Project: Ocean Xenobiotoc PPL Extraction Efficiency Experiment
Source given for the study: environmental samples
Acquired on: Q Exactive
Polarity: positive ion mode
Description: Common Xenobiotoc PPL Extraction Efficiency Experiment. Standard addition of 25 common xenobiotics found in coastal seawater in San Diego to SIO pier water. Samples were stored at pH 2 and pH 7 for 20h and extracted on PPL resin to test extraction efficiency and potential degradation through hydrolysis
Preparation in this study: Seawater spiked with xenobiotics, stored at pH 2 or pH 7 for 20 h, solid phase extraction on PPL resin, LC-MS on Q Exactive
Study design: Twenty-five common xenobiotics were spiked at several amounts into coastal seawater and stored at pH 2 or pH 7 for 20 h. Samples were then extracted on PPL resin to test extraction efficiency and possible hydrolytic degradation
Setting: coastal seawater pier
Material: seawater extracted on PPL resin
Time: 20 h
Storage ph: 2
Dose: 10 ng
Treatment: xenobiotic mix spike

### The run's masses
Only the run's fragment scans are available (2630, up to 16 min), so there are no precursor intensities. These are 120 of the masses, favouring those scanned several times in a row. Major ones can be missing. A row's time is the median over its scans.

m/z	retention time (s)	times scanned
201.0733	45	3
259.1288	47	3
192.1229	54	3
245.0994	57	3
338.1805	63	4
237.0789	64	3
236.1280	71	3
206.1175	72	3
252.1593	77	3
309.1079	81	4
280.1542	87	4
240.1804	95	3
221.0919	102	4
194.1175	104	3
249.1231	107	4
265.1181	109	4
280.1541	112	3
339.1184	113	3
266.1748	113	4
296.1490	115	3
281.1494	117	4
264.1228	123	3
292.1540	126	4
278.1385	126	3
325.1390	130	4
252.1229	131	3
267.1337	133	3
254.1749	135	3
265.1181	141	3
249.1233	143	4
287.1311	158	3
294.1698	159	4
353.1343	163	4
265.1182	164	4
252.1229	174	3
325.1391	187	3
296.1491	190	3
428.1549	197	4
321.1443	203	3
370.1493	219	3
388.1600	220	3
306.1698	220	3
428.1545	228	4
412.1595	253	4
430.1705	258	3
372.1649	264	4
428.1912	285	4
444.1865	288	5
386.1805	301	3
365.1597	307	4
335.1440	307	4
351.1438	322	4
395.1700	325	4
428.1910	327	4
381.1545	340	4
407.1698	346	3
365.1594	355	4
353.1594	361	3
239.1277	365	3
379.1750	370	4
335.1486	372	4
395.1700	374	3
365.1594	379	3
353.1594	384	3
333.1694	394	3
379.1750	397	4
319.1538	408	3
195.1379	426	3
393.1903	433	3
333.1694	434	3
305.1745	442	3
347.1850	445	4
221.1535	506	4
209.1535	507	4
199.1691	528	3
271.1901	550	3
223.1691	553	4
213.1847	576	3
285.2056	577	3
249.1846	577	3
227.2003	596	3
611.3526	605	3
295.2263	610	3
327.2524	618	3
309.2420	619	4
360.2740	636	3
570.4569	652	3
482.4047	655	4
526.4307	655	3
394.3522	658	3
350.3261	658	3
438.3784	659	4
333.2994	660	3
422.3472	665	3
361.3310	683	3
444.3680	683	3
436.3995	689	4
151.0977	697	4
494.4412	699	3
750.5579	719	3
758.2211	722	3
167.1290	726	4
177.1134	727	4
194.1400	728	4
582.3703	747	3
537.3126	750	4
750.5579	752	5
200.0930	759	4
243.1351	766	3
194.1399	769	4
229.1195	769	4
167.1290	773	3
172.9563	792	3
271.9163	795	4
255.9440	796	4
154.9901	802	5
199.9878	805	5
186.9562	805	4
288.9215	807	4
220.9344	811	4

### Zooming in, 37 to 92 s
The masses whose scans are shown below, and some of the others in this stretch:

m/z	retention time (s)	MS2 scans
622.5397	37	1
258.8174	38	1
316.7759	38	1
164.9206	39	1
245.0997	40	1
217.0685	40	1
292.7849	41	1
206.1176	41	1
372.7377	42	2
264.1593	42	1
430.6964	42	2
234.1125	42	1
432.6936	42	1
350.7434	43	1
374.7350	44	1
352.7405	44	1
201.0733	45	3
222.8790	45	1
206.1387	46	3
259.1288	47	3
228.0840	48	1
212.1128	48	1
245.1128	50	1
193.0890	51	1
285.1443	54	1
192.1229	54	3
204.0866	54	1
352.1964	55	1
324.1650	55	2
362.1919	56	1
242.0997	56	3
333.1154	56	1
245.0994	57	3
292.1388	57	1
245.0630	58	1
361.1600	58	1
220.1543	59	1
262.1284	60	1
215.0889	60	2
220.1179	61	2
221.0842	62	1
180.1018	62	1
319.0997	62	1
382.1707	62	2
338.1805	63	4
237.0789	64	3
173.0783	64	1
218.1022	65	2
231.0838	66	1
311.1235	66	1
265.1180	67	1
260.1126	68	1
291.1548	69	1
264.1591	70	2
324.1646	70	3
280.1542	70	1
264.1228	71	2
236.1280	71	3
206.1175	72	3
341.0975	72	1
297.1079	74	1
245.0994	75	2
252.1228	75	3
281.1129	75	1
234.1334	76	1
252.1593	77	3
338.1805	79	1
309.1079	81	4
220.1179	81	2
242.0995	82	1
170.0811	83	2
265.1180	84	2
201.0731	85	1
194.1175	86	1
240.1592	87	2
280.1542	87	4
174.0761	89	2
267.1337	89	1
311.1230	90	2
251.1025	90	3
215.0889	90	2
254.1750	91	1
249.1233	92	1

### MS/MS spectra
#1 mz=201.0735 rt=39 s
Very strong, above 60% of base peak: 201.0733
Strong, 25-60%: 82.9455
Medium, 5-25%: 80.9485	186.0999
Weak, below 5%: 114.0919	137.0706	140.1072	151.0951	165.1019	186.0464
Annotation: Ion formula probably C7H14NaO5+. This spectrum alone may not be enough to confirm it.

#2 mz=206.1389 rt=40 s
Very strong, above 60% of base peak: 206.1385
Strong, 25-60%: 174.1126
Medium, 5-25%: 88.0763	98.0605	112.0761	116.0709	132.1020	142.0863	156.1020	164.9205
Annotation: Ion C9H20NO4+, likely [M+H]+ of C9H19NO4; structure open. A better scan would help confirm this. (p = 0.74).
Fragment ions:
  m/z 88.0763 C4H10NO+ loss of C5H10O3
  m/z 98.0605 C5H8NO+
  m/z 112.0761 C6H10NO+
  m/z 116.0709 C5H10NO2+ loss of C4H10O2
  m/z 132.1020 C6H14NO2+ loss of C3H6O2
  m/z 142.0863 C7H12NO2+
  m/z 156.1020 C8H14NO2+
  m/z 174.1126 C8H16NO3+ loss of CH4O
  m/z 206.1385 C9H20NO4+ precursor
Chance of each structure for C9H19NO4 [M+H]+:
  4-(dimethylamino)-2-methoxy-6-methyloxane-3,5-diol, COC1OC(C)C(O)C(N(C)C)C1O (22%)
  none of these (78%)

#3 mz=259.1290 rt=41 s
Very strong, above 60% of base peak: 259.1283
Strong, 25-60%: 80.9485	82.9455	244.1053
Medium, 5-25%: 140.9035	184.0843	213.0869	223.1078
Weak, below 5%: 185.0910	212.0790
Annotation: Ion C11H19N2O5+, likely [M+H]+ of C11H18N2O5; structure open.

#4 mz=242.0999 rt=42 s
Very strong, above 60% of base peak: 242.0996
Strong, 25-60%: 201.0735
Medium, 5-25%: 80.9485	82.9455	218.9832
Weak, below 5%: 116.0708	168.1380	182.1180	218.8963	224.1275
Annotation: Tentative formulas, best first: C15H16NS+, score 0.10. By mass alone: 116.0708 C5H10NO2+.

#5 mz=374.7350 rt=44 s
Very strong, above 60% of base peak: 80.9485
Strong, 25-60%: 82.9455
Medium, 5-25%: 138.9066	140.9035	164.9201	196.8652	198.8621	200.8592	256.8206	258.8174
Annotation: Reads as inorganic or metal-containing ion. (p = 0.80)

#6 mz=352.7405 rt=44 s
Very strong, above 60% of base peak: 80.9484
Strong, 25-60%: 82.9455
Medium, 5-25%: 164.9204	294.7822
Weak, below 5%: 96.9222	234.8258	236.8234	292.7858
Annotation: Reads as inorganic or metal-containing ion. (p = 0.80)

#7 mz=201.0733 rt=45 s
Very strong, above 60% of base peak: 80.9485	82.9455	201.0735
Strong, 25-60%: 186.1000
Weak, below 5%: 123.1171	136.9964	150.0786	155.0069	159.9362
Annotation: Ion formula probably C7H14NaO5+. This spectrum alone may not be enough to confirm it. Some main peaks are unassigned, so the spectrum may be mixed.

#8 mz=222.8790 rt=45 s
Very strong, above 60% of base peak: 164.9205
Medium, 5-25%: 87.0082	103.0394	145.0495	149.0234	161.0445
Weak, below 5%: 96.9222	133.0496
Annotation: No confident match or formula.

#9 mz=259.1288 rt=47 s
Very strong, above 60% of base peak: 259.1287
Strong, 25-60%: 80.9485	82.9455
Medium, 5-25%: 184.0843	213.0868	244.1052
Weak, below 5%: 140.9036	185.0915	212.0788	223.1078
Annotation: Ion C11H19N2O5+, likely [M+H]+ of C11H18N2O5; structure open.

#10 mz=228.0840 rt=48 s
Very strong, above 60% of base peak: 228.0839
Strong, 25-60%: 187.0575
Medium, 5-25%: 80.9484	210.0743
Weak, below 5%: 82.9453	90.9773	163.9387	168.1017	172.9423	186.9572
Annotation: Ion C8H15NNaO5+, likely [M+Na]+ of C8H15NO5; structure open. (p = 0.79).
Fragment ions:
  m/z 187.0575 C6H12NaO5+ loss of C2H3N
  m/z 210.0743 C8H13NNaO4+ loss of H2O
  m/z 228.0839 C8H15NNaO5+ precursor

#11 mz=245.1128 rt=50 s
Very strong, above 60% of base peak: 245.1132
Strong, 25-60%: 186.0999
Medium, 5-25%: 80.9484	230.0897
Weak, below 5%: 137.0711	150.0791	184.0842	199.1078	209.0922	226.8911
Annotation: [M+H]+ of C10H16N2O5, probably Palythine, COC1=C(NCC(=O)O)CC(O)(CO)CC1=N. (p = 0.76).
Fragment ions:
  m/z 137.0711 C7H9N2O+ loss of C3H8O4
  m/z 199.1078 C9H15N2O3+ loss of CH2O2
  m/z 209.0922 C10H13N2O3+ loss of 2 H2O
  m/z 230.0897 C9H14N2O5+•
  m/z 245.1132 C10H17N2O5+ precursor
Chance of each structure for C10H16N2O5 [M+H]+:
  Palythine, COC1=C(NCC(=O)O)CC(O)(CO)CC1=N (76%)
  none of these (24%)

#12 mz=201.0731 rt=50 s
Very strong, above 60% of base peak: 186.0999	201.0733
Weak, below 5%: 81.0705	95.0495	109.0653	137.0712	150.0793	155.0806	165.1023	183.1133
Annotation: Ion formula probably C7H14NaO5+. This spectrum alone may not be enough to confirm it.

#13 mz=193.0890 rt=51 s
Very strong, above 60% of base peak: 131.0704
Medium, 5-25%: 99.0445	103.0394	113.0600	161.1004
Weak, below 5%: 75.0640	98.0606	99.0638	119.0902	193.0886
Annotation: Ion C8H17O3S+, likely [M]+ of C8H17O3S; structure open. (p = 0.72).
Fragment ions:
  m/z 99.0445 C5H7O2+
  m/z 103.0394 C4H7O3+ loss of C4H10S
  m/z 113.0600 C6H9O2+
  m/z 131.0704 C6H11O3+ loss of C2H6S
  m/z 193.0886 C8H17O3S+ precursor
Chance of each structure for C8H17O3S [M]+:
  COC(=O)CC(O)CC[S+](C)C (in silico) (14%)
  none of these (86%)

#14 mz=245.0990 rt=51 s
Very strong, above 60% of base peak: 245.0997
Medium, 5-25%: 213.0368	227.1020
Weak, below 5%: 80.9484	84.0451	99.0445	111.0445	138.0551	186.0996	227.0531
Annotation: No confident match or formula.

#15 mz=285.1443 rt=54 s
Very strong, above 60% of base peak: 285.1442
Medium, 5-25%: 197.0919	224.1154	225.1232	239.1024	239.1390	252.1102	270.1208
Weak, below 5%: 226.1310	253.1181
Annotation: Composition C13H21N2O5+; not identified further. (p = 1.00).
Fragment ions:
  m/z 197.0919 C9H13N2O3+ loss of C4H8O2
  m/z 224.1154 C11H16N2O3+•
  m/z 225.1232 C11H17N2O3+ loss of C2H4O2
  m/z 226.1310 C11H18N2O3+•
  m/z 239.1024 C11H15N2O4+ loss of C2H6O
  m/z 239.1390 C12H19N2O3+ loss of CH2O2
  m/z 253.1181 C12H17N2O4+ loss of CH4O
  m/z 285.1442 C13H21N2O5+ precursor

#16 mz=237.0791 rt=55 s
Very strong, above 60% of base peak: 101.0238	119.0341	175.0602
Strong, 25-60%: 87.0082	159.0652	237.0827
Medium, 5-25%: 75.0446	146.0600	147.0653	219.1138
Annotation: Tentative formulas, best first: C9H17O5S+, score 0.85. Top candidate: [M+H]+ of C9H16O5S. If C9H17O5S+: assigned product ions: 175.0602 C7H11O5+, 159.0652 C7H11O4+, 147.0653 C6H11O4+, 119.0341 C4H7O4+, 101.0238 C4H5O3+, 87.0082 C3H3O3+, 75.0446 C3H7O2+.

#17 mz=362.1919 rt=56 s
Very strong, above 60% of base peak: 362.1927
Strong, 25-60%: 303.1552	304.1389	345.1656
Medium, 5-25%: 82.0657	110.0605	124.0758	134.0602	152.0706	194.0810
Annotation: Ion C15H28N3O7+, likely [M+H]+ of C15H27N3O7; structure open. (p = 0.81).
Fragment ions:
  m/z 82.0657 C5H8N+
  m/z 110.0605 C6H8NO+
  m/z 124.0758 C7H10NO+
  m/z 134.0602 C8H8NO+
  m/z 152.0706 C8H10NO2+
  m/z 194.0810 C10H12NO3+
  m/z 303.1552 C13H23N2O6+ loss of C2H5NO
  m/z 345.1656 C15H25N2O7+ loss of NH3
  m/z 362.1927 C15H28N3O7+ precursor

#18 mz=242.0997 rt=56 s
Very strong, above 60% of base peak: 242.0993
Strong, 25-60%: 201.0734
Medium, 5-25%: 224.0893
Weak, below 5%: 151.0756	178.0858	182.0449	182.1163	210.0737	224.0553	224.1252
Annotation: Ion formula probably C9H17NNaO5+. A better scan would help confirm this. (p = 0.75).
Fragment ions:
  m/z 151.0756 C9H11O2+
  m/z 201.0734 C7H14NaO5+ loss of C2H3N
  m/z 210.0737 C8H13NNaO4+ loss of CH4O
  m/z 224.0893 C9H15NNaO4+ loss of H2O
  m/z 242.0993 C9H17NNaO5+ precursor

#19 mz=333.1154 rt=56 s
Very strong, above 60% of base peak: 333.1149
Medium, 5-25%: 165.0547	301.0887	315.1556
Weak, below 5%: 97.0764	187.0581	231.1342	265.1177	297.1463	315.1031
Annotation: Ion formula probably C12H22NaO9+. A better scan would help confirm this.

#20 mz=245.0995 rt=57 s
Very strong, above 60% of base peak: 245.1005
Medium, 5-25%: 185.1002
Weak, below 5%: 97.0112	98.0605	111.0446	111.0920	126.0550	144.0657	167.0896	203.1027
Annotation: By mass alone: 126.0550 C6H8NO2+, 111.0920 C6H11N2+, 98.0605 C5H8NO+.

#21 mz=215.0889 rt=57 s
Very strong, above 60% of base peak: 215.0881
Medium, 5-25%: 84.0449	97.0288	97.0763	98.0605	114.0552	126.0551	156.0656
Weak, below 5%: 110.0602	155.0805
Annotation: By mass alone: 156.0656 C7H10NO3+, 110.0602 C6H8NO+, 98.0605 C5H8NO+, 97.0763 C5H9N2+, 84.0449 C4H6NO+. Commonly read as 84.0449 (glutamate or glutamine fragment), though other structures fit.

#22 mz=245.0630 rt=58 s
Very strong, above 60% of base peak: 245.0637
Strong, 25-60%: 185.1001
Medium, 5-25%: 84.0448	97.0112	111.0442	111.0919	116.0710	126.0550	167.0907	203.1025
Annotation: By mass alone: 126.0550 C6H8NO2+, 84.0448 C4H6NO+. Commonly read as 84.0448 (glutamate or glutamine fragment), though other structures fit.

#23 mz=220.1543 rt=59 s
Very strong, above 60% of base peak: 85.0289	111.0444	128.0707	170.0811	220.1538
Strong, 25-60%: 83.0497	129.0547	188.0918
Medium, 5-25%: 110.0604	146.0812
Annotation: Ion C10H22NO4+, likely [M+H]+ of C10H21NO4; structure open. (p = 0.79).
Fragment ions:
  m/z 83.0497 C5H7O+
  m/z 85.0289 C4H5O2+
  m/z 110.0604 C6H8NO+
  m/z 111.0444 C6H7O2+
  m/z 146.0812 C6H12NO3+ loss of C4H10O
  m/z 220.1538 C10H22NO4+ precursor

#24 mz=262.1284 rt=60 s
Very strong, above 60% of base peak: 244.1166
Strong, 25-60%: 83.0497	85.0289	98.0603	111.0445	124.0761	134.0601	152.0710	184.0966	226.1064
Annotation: Ion C11H20NO6+, likely [M+H]+ of C11H19NO6; structure open. (p = 0.73).
Fragment ions:
  m/z 83.0497 C5H7O+ loss of C6H13NO5
  m/z 85.0289 C4H5O2+ loss of C7H15NO4
  m/z 98.0603 C5H8NO+ loss of C6H12O5
  m/z 111.0445 C6H7O2+ loss of C5H13NO4
  m/z 124.0761 C7H10NO+ loss of C4H10O5
  m/z 134.0601 C8H8NO+
  m/z 152.0710 C8H10NO2+
  m/z 184.0966 C9H14NO3+ loss of C2H6O3

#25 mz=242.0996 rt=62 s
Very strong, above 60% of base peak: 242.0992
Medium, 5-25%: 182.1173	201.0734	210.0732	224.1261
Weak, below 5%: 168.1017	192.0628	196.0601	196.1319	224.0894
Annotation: Ion formula probably C9H17NNaO5+.

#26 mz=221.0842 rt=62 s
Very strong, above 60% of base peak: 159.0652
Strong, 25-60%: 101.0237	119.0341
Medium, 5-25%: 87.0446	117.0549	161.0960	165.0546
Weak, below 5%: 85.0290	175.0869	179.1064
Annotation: Ion C9H17O4S+, likely [M]+ of C9H17O4S; structure open. (p = 0.78).
Fragment ions:
  m/z 85.0290 C4H5O2+ loss of C5H12O2S
  m/z 87.0446 C4H7O2+ loss of C5H10O2S
  m/z 101.0237 C4H5O3+ loss of C5H12OS
  m/z 117.0549 C5H9O3+ loss of C4H8OS
  m/z 119.0341 C4H7O4+ loss of C5H10S
  m/z 159.0652 C7H11O4+ loss of C2H6S
Chance of each structure for C9H17O4S [M]+:
  COC(=O)CC(=O)OCCC[S+](C)C (in silico) (12%)
  none of these (88%)

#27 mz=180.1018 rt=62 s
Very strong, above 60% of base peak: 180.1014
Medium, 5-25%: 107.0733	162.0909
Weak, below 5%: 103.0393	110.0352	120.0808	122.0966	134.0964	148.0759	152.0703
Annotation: Ion C10H14NO2+, likely [M+H]+ of C10H13NO2; structure open. (p = 0.86).
Fragment ions:
  m/z 107.0733 C7H9N+•
  m/z 120.0808 C8H10N+ loss of C2H4O2
  m/z 122.0966 C8H12N+ loss of C2H2O2
  m/z 134.0964 C9H12N+ loss of CH2O2
  m/z 148.0759 C9H10NO+ loss of CH4O
  m/z 152.0703 C8H10NO2+ loss of C2H4
  m/z 162.0909 C10H12NO+ loss of H2O
  m/z 180.1014 C10H14NO2+ precursor

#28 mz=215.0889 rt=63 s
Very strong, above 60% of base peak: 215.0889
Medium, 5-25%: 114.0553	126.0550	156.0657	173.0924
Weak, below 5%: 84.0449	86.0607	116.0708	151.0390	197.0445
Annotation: Ion formula probably C8H16NaO5+. A better scan would help confirm this.

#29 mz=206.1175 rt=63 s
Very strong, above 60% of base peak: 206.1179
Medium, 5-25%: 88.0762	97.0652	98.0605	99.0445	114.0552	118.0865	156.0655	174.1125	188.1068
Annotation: Ion formula probably C12H16NO2+. (p = 0.81).
Fragment ions:
  m/z 88.0762 C4H10NO+ loss of C8H6O
  m/z 97.0652 C6H9O+ loss of C6H7NO
  m/z 98.0605 C5H8NO+ loss of C7H8O
  m/z 99.0445 C5H7O2+ loss of C7H9N
  m/z 114.0552 C5H8NO2+ loss of C7H8
  m/z 118.0865 C5H12NO2+ loss of C7H4
  m/z 188.1068 C12H14NO+ loss of H2O
  m/z 206.1179 C12H16NO2+ precursor

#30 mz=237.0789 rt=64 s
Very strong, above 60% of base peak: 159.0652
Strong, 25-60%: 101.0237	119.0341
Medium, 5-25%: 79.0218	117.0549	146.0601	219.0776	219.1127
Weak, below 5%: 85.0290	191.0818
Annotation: Tentative formulas, best first: C9H17O5S+, score 0.68. Top candidate: [M+H]+ of C9H16O5S. If C9H17O5S+: fragment formulas: 159.0652 C7H11O4+, 119.0341 C4H7O4+, 117.0549 C5H9O3+, 101.0237 C4H5O3+, 79.0218 C2H7OS+.

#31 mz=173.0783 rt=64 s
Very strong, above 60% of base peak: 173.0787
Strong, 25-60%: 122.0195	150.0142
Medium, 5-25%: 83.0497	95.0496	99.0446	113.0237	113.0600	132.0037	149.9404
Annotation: Ion formula probably C6H14NaO4+. A better scan would help confirm this.

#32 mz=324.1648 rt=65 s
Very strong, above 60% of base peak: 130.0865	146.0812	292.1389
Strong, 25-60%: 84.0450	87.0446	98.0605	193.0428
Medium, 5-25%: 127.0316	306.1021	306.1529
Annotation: Ion C13H26NO8+, likely [M+H]+ of C13H25NO8; structure open. A better scan would help confirm this. (p = 0.90).
Fragment ions:
  m/z 84.0450 C4H6NO+
  m/z 87.0446 C4H7O2+
  m/z 98.0605 C5H8NO+
  m/z 130.0865 C6H12NO2+ loss of C7H14O6
  m/z 146.0812 C6H12NO3+ loss of C7H14O5
  m/z 292.1389 C12H22NO7+ loss of CH4O

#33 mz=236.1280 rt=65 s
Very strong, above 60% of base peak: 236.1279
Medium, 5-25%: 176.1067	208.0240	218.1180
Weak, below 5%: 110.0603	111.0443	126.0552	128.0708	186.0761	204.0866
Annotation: Composition C13H18NO3+; not identified further. (p = 0.94).
Fragment ions:
  m/z 110.0603 C6H8NO+ loss of C7H10O2
  m/z 111.0443 C6H7O2+ loss of C7H11NO
  m/z 126.0552 C6H8NO2+ loss of C7H10O
  m/z 128.0708 C6H10NO2+ loss of C7H8O
  m/z 176.1067 C11H14NO+ loss of C2H4O2
  m/z 218.1180 C13H16NO2+ loss of H2O
  m/z 236.1279 C13H18NO3+ precursor

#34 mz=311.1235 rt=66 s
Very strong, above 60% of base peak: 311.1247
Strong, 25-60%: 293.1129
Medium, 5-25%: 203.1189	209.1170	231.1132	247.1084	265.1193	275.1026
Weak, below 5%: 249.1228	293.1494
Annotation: Ion C14H19N2O6+, likely [M+H]+ of C14H18N2O6; structure open. (p = 0.85).
Fragment ions:
  m/z 203.1189 C12H15N2O+ loss of C2H4O5
  m/z 209.1170 C12H17O3+ loss of C2H2N2O3
  m/z 231.1132 C13H15N2O2+ loss of CH4O4
  m/z 247.1084 C13H15N2O3+ loss of CH2O2 + H2O
  m/z 265.1193 C13H17N2O4+ loss of CH2O2
  m/z 275.1026 C14H15N2O4+ loss of 2 H2O
  m/z 311.1247 C14H19N2O6+ precursor

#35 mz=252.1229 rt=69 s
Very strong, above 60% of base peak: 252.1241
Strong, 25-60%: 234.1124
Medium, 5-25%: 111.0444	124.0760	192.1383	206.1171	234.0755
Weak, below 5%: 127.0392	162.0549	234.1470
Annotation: Ion C13H18NO4+, likely [M+H]+ of C13H17NO4; structure open. (p = 0.86).
Fragment ions:
  m/z 111.0444 C6H7O2+ loss of C7H11NO2
  m/z 124.0760 C7H10NO+ loss of C6H8O3
  m/z 127.0392 C6H7O3+ loss of C7H11NO
  m/z 162.0549 C9H8NO2+ loss of C4H10O2
  m/z 206.1171 C12H16NO2+ loss of CH2O2
  m/z 234.1124 C13H16NO3+ loss of H2O
  m/z 252.1241 C13H18NO4+ precursor

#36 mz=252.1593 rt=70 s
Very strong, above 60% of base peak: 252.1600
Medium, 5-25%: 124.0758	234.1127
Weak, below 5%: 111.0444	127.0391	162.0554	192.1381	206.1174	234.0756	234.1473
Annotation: Ion formula probably C14H22NO3+. A better scan would help confirm this.

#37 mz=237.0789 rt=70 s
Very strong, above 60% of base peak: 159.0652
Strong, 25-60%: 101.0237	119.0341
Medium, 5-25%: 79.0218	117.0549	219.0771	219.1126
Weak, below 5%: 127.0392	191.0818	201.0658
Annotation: Tentative formulas, best first: C9H17O5S+, score 0.84. Top candidate: [M+H]+ of C9H16O5S. If C9H17O5S+: fragments: 159.0652 C7H11O4+, 119.0341 C4H7O4+, 117.0549 C5H9O3+, 101.0237 C4H5O3+, 79.0218 C2H7OS+.

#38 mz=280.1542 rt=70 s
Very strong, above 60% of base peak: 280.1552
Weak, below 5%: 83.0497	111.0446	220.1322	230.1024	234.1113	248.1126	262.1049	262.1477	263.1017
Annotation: Ion formula probably C15H22NO4+. (p = 0.77).
Fragment ions:
  m/z 83.0497 C5H7O+ loss of C10H15NO3
  m/z 111.0446 C6H7O2+ loss of C9H15NO2
  m/z 280.1552 C15H22NO4+ precursor

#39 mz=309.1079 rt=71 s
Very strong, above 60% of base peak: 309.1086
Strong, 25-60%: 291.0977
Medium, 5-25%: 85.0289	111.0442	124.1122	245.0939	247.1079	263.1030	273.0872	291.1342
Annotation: Ion C14H17N2O6+, likely [M+H]+ of C14H16N2O6; structure open. (p = 0.80).
Fragment ions:
  m/z 85.0289 C4H5O2+
  m/z 111.0442 C6H7O2+ loss of C8H10N2O4
  m/z 124.1122 C8H14N+ loss of C6H3NO6
  m/z 247.1079 C13H15N2O3+ loss of CH2O3
  m/z 263.1030 C13H15N2O4+ loss of CH2O2
  m/z 273.0872 C14H13N2O4+ loss of 2 H2O
  m/z 291.0977 C14H15N2O5+ loss of H2O
  m/z 309.1086 C14H17N2O6+ precursor

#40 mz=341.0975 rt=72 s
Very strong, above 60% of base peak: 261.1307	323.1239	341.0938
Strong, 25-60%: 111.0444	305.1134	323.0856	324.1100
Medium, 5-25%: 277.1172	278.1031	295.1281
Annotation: Ion formula probably C10H23NaO9P+. Another ion of the same compound would help confirm this.

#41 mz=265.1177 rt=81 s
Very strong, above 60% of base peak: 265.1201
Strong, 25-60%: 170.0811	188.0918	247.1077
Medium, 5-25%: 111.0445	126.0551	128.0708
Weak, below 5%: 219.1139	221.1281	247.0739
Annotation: Ion C13H17N2O4+, likely [M+H]+ of C13H16N2O4; structure open. (p = 0.79).
Fragment ions:
  m/z 111.0445 C6H7O2+ loss of C7H10N2O2
  m/z 126.0551 C6H8NO2+ loss of C7H9NO2
  m/z 128.0708 C6H10NO2+ loss of C7H7NO2
  m/z 170.0811 C8H12NO3+ loss of C5H5NO
  m/z 188.0918 C8H14NO4+ loss of C5H3N
  m/z 219.1139 C12H15N2O2+ loss of CH2O2
  m/z 221.1281 C12H17N2O2+ loss of CO2
  m/z 247.1077 C13H15N2O3+ loss of H2O
  m/z 265.1201 C13H17N2O4+ precursor

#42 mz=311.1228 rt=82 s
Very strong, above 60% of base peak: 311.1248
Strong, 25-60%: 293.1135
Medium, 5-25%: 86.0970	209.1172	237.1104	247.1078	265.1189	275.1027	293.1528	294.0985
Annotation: Ion C14H19N2O6+, likely [M+H]+ of C14H18N2O6; structure open. (p = 0.85).
Fragment ions:
  m/z 86.0970 C5H12N+
  m/z 209.1172 C12H17O3+ loss of C2H2N2O3
  m/z 247.1078 C13H15N2O3+ loss of CH2O2 + H2O
  m/z 265.1189 C13H17N2O4+ loss of CH2O2
  m/z 275.1027 C14H15N2O4+ loss of 2 H2O
  m/z 293.1135 C14H17N2O5+ loss of H2O
  m/z 294.0985 C14H16NO6+ loss of NH3
  m/z 311.1248 C14H19N2O6+ precursor

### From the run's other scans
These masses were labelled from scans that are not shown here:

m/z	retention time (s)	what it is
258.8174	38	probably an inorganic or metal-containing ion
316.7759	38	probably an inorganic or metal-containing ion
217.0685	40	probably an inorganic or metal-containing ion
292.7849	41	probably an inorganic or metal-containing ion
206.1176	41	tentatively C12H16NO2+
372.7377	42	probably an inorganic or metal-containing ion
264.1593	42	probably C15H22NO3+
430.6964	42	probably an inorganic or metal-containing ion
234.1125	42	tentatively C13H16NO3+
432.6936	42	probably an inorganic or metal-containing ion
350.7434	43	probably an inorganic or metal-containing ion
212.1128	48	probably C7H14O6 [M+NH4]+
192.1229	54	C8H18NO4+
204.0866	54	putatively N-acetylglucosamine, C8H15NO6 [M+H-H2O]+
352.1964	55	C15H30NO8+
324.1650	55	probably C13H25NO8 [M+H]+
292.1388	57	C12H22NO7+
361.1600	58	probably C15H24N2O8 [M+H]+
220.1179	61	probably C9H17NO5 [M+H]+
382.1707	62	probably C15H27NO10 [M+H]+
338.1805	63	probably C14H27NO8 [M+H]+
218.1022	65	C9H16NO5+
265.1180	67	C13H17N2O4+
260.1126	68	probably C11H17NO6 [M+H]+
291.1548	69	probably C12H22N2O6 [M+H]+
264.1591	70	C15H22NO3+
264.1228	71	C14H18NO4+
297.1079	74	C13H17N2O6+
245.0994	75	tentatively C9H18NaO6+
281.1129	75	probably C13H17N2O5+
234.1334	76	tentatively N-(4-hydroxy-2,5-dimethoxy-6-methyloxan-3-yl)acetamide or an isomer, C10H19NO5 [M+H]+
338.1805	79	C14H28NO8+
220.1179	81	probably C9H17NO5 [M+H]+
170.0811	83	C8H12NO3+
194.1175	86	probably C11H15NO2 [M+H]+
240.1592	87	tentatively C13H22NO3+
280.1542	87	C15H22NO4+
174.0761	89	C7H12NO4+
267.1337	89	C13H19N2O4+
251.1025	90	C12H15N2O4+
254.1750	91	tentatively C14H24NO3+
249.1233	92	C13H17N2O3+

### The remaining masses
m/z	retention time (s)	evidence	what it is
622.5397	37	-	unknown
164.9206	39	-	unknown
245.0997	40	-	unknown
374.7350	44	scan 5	probably an inorganic or metal-containing ion
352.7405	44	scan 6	probably an inorganic or metal-containing ion
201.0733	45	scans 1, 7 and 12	tentatively C7H14NaO5+
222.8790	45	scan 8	unknown
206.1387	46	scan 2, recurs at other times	probably C9H19NO4 [M+H]+ (perhaps background, or a peak's tail)
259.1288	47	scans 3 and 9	probably C11H18N2O5 [M+H]+
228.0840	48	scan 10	probably C8H15NO5 [M+Na]+
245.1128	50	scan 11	likely Palythine, C10H16N2O5 [M+H]+
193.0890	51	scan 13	probably C8H17O3S [M]+
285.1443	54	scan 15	C13H21N2O5+
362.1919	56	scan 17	probably C15H27N3O7 [M+H]+
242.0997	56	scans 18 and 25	tentatively C9H17NNaO5+
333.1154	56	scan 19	tentatively C12H22NaO9+
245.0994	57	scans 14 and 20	unknown
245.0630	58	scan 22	unknown
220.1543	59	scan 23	probably C10H21NO4 [M+H]+
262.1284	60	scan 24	probably C11H19NO6 [M+H]+
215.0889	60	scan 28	tentatively C8H16NaO5+
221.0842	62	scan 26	probably C9H17O4S [M]+
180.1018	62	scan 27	probably C10H13NO2 [M+H]+
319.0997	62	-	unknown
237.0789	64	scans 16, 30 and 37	unknown
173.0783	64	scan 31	tentatively C6H14NaO4+
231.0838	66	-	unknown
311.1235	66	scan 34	probably C14H18N2O6 [M+H]+
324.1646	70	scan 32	probably C13H25NO8 [M+H]+
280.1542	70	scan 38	tentatively C15H22NO4+
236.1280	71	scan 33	C13H18NO3+
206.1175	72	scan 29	tentatively C12H16NO2+
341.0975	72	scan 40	tentatively C10H23NaO9P+
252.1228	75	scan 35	probably C13H17NO4 [M+H]+
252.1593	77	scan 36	tentatively C14H22NO3+
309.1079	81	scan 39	probably C14H16N2O6 [M+H]+
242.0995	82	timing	probably [M+Na]+ of the molecule that gives 220.1179 (C9H17NO5)
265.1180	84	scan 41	probably C13H16N2O4 [M+H]+
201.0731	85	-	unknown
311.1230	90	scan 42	probably C14H18N2O6 [M+H]+
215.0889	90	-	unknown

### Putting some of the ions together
- At 81 s, 2 masses probably come from one molecule, C9H17NO5: 220.1179 [M+H]+ and 242.0995 [M+Na]+.